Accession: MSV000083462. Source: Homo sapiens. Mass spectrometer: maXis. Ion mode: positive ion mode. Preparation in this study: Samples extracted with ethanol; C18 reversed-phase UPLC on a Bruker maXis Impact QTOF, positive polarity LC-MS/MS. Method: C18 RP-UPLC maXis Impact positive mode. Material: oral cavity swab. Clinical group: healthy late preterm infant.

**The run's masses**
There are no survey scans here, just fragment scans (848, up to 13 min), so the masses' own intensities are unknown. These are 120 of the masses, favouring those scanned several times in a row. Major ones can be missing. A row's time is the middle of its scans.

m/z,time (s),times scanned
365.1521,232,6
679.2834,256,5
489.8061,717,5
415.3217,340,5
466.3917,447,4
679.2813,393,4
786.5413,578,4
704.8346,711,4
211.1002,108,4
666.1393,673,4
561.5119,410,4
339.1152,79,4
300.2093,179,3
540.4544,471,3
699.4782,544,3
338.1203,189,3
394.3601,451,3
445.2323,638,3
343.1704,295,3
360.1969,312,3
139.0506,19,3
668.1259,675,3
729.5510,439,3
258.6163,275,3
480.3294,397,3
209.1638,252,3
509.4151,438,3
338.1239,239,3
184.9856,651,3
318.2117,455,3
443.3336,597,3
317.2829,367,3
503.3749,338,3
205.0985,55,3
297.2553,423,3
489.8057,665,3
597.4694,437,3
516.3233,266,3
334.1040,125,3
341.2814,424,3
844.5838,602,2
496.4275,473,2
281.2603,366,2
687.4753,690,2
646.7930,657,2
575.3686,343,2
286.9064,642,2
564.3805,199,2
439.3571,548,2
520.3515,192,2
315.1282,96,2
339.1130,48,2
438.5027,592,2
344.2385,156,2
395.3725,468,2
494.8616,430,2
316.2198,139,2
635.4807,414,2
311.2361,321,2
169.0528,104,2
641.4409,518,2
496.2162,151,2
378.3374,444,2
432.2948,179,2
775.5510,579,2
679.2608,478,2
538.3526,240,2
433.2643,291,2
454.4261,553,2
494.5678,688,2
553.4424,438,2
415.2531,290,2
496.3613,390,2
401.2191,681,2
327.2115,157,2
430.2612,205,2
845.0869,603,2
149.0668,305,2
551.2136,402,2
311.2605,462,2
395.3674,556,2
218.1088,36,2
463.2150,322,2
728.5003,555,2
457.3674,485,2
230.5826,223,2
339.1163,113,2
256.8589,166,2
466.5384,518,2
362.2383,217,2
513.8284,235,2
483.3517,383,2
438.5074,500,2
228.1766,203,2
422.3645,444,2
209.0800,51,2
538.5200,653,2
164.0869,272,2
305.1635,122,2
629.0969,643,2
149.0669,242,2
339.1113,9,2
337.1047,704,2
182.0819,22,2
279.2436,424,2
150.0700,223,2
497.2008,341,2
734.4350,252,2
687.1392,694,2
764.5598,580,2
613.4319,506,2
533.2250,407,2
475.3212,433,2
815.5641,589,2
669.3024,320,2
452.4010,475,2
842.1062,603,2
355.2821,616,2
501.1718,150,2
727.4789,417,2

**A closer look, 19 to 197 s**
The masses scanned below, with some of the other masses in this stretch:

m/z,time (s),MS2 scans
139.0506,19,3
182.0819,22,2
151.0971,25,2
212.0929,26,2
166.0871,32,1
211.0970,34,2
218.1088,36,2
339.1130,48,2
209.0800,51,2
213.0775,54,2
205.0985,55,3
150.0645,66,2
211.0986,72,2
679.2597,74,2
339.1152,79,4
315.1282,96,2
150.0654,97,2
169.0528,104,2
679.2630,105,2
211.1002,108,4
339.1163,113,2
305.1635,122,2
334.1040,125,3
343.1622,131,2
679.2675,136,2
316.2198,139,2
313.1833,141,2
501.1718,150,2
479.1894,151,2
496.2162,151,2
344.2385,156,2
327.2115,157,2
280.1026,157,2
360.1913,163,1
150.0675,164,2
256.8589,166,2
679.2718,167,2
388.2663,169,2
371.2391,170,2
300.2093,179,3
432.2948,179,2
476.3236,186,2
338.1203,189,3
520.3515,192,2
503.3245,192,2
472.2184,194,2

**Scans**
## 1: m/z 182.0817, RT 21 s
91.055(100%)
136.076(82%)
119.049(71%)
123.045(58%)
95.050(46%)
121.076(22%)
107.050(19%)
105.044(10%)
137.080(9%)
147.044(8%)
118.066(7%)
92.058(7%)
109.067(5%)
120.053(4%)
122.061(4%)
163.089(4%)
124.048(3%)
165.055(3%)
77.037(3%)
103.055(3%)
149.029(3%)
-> Tyrosine, C9H11NO3, [M+H]+, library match (level 2). SMILES NC(Cc1ccc(O)cc1)C(=O)O.
Peak assignments:
  77.037 = C6H5+ phenyl
  91.055 = C7H7+ benzyl/tropylium
  95.050 = C6H7O+ (C3H5NO2 lost)
  103.055 = C8H7+ (CH5NO3 lost)
  107.050 = C7H7O+ hydroxybenzyl
  109.067 = C7H9O+ (C2H3NO2 lost)
  118.066 = C8H8N+ (CH2O2 + H2O lost)
  119.049 = C8H7O+ (CH5NO2 lost)
  123.045 = C7H7O2+ (C2H5NO lost)
  136.076 = C8H10NO+ tyrosine immonium
  147.044 = C9H7O2+ (H2O + NH3 lost)
  165.055 = C9H9O3+ (NH3 lost)

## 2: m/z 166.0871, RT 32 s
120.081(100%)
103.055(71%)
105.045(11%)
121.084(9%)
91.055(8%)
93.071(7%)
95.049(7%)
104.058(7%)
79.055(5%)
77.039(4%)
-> Neutral formula C9H11NO2 ([M+H]+); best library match Phenylalanine, SMILES NC(Cc1ccccc1)C(=O)O. (Carboxylic acids and derivatives).
Peak assignments:
  79.055 = C6H7+ (C3H5NO2 lost)
  91.055 = C7H7+ benzyl/tropylium
  93.071 = C7H9+ (C2H3NO2 lost)
  95.049 = C6H7O+ (C3H5NO lost)
  103.055 = C8H7+ (CH5NO2 lost)
  120.081 = C8H10N+ phenylalanine immonium

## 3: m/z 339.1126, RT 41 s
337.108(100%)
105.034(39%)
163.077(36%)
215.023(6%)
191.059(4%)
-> Tentatively Diethylene glycol dibenzoate, O=C(OCCOCCOC(=O)c1ccccc1)c1ccccc1 (C18H18O5, [M+Na]+). The selected precursor is its M+2 isotope peak.

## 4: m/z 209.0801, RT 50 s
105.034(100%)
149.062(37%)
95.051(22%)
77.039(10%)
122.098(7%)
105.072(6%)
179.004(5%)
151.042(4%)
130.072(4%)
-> Ion C11H13O4+, likely [M+H]+ of C11H12O4; structure open. A better scan would help confirm this.
Peak assignments:
  77.039 = C6H5+
  95.051 = C6H7O+
  105.034 = C7H5O+

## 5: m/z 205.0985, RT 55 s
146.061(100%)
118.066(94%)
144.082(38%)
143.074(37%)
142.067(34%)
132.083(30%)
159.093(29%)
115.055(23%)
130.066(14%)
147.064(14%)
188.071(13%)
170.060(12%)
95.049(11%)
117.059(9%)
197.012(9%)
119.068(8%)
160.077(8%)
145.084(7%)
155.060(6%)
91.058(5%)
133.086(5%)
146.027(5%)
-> C11H12N2O2, seen as [M+H]+. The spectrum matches Tryptophan, NC(Cc1c[nH]c2ccccc12)C(=O)O (MSI level 2).
Peak assignments:
  115.055 = C9H7+ (C2H6N2O2 lost)
  118.066 = C8H8N+ (C3H5NO2 lost)
  130.066 = C9H8N+ indolylmethyl (quinolinium)
  132.083 = C9H10N+ (C2H3NO2 lost)
  142.067 = C10H8N+ (CH5NO2 lost)
  144.082 = C10H10N+ (CH3NO2 lost)
  146.061 = C9H8NO+ (C2H5NO lost)
  159.093 = C10H11N2+ tryptophan immonium
  170.060 = C11H8NO+ (H2O + NH3 lost)
  188.071 = C11H10NO2+ (NH3 lost)

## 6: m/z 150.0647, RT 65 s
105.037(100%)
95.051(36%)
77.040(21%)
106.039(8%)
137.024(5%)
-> Ion formula C9H9O2+; adduct and structure open. The selected precursor is its M+1 isotope peak.

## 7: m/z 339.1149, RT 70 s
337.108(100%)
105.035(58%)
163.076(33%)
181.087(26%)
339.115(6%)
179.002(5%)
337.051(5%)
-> Tentatively Diethylene glycol dibenzoate, O=C(OCCOCCOC(=O)c1ccccc1)c1ccccc1 (C18H18O5, [M+Na]+). The selected precursor is its M+2 isotope peak.

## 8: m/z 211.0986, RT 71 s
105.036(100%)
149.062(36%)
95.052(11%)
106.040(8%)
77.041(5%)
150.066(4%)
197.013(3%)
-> [M+H]+ of C11H14O4, probably 2-(2-Hydroxyethoxy)ethyl benzoate, O=C(OCCOCCO)c1ccccc1. Likely class: Benzene and substituted derivatives.
Peak assignments:
  105.036 = C7H5O+ benzoyl
  149.062 = C9H9O2+ (C2H6O2 lost)
Possible structures for C11H14O4 [M+H]+ (probability):
  0.75 2-(2-Hydroxyethoxy)ethyl benzoate, O=C(OCCOCCO)c1ccccc1
  0.25 none of these

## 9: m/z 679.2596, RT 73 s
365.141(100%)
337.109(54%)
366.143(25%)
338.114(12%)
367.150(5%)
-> Formula candidates: C33H43O15+ 0.37; C31H44NaO15+ 0.09.

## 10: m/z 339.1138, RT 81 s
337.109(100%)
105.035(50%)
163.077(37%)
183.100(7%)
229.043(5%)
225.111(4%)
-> Tentatively Diethylene glycol dibenzoate, O=C(OCCOCCOC(=O)c1ccccc1)c1ccccc1 (C18H18O5, [M+Na]+). The selected precursor is its M+2 isotope peak.

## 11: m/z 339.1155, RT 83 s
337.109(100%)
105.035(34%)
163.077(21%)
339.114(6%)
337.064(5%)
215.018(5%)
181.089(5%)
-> Tentatively Diethylene glycol dibenzoate, O=C(OCCOCCOC(=O)c1ccccc1)c1ccccc1 (C18H18O5, [M+Na]+). The selected precursor is its M+2 isotope peak.

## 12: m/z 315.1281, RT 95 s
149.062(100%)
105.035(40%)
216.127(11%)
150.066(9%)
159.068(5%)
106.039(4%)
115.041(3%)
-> Formula candidates: C16H19N4OS+ 0.43.

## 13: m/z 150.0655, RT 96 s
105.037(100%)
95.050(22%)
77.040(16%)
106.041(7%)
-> Tentative composition C7H8N3O+. A better scan would help confirm this. Much of the strong signal is not assigned to this ion.

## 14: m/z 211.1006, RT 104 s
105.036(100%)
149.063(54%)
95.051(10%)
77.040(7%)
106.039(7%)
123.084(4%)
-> Low-mass fragments fit 95.051 C6H7O+. Formula candidates: C8H19O4S+ 0.26.

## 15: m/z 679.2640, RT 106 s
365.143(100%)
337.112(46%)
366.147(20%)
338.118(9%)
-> Formula candidates: C33H43O15+ 0.27.

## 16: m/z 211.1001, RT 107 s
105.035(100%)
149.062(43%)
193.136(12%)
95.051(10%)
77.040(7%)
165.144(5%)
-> Formula candidates: C8H19O4S+ 0.63. If right, neutral C8H18O4S, [M+H]+. If C8H19O4S+: fragments: 149.062 C6H13O2S+, 95.051 C6H7O+.

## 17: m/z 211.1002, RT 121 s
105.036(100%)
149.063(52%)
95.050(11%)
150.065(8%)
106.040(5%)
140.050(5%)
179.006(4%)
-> Formula candidates: C8H19O4S+ 0.28.

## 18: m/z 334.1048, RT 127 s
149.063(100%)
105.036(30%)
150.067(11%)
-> Formula candidates: C16H20N3OS2+ 0.51. If right, neutral C16H19N3OS2, [M+H]+.

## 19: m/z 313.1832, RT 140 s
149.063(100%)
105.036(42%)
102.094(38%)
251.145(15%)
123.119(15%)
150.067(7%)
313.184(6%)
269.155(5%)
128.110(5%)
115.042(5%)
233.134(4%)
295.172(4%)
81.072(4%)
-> Tentative composition C20H25O3+. The call may need more than this one scan. Much of the strong signal is not assigned to this ion.

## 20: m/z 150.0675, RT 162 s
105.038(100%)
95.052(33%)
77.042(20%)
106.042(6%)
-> Ion C7H8N3O+, likely [M+H]+ of C7H7N3O; structure open. Much of the strong signal is not assigned to this ion.

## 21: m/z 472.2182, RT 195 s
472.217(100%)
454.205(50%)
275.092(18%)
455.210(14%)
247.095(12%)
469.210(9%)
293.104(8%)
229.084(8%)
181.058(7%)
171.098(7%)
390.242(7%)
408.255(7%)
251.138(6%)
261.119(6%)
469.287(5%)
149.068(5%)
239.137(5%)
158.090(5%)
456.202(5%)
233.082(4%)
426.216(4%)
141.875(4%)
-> Neutral losses: H2O to 454.205.

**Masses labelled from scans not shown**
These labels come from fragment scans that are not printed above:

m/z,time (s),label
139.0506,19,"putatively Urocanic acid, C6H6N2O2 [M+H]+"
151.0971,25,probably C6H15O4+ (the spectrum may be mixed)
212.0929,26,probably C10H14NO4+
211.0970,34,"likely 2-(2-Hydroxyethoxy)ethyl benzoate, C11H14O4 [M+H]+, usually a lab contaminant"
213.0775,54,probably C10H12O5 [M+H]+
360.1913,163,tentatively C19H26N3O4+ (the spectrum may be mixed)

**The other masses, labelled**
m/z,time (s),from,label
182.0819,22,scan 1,"putatively Tyrosine, C9H11NO3 [M+H]+"
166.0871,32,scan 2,"putatively Phenylalanine, C9H11NO2 [M+H]+"
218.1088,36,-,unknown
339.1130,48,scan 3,perhaps an isotope peak of C18H18NaO5+
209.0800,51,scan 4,probably C11H12O4 [M+H]+
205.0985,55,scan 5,"putatively Tryptophan, C11H12N2O2 [M+H]+"
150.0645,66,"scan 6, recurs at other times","perhaps an isotope peak of C9H9O2+ (perhaps background, or a peak's tail)"
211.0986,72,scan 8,"likely 2-(2-Hydroxyethoxy)ethyl benzoate, C11H14O4 [M+H]+, usually a lab contaminant"
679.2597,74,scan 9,unknown
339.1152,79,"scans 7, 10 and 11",perhaps an isotope peak of C18H18NaO5+
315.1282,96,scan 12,unknown
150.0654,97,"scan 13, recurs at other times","tentatively C7H8N3O+ (the spectrum may be mixed) (perhaps background, or a peak's tail)"
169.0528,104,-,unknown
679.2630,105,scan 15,unknown
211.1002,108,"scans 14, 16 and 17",unknown
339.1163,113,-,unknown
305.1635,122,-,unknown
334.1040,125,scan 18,unknown
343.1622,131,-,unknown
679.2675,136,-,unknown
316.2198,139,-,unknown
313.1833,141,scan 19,tentatively C20H25O3+ (the spectrum may be mixed)
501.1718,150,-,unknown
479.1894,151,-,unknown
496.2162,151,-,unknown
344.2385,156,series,"probably an ethoxylated polymer, one of a series with steps of C2H4O"
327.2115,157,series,"probably an ethoxylated polymer, one of a series with steps of C2H4O"
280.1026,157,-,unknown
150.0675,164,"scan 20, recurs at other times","probably C7H7N3O [M+H]+ (the spectrum may be mixed) (perhaps background, or a peak's tail)"
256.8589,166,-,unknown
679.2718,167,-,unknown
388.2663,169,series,"probably an ethoxylated polymer, one of a series with steps of C2H4O"
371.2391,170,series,"probably an ethoxylated polymer, one of a series with steps of C2H4O"
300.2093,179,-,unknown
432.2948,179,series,"probably an ethoxylated polymer, one of a series with steps of C2H4O"
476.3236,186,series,"probably an ethoxylated polymer, one of a series with steps of C2H4O"
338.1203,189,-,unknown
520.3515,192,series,"probably an ethoxylated polymer, one of a series with steps of C2H4O"
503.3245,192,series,"probably an ethoxylated polymer, one of a series with steps of C2H4O"
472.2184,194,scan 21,unknown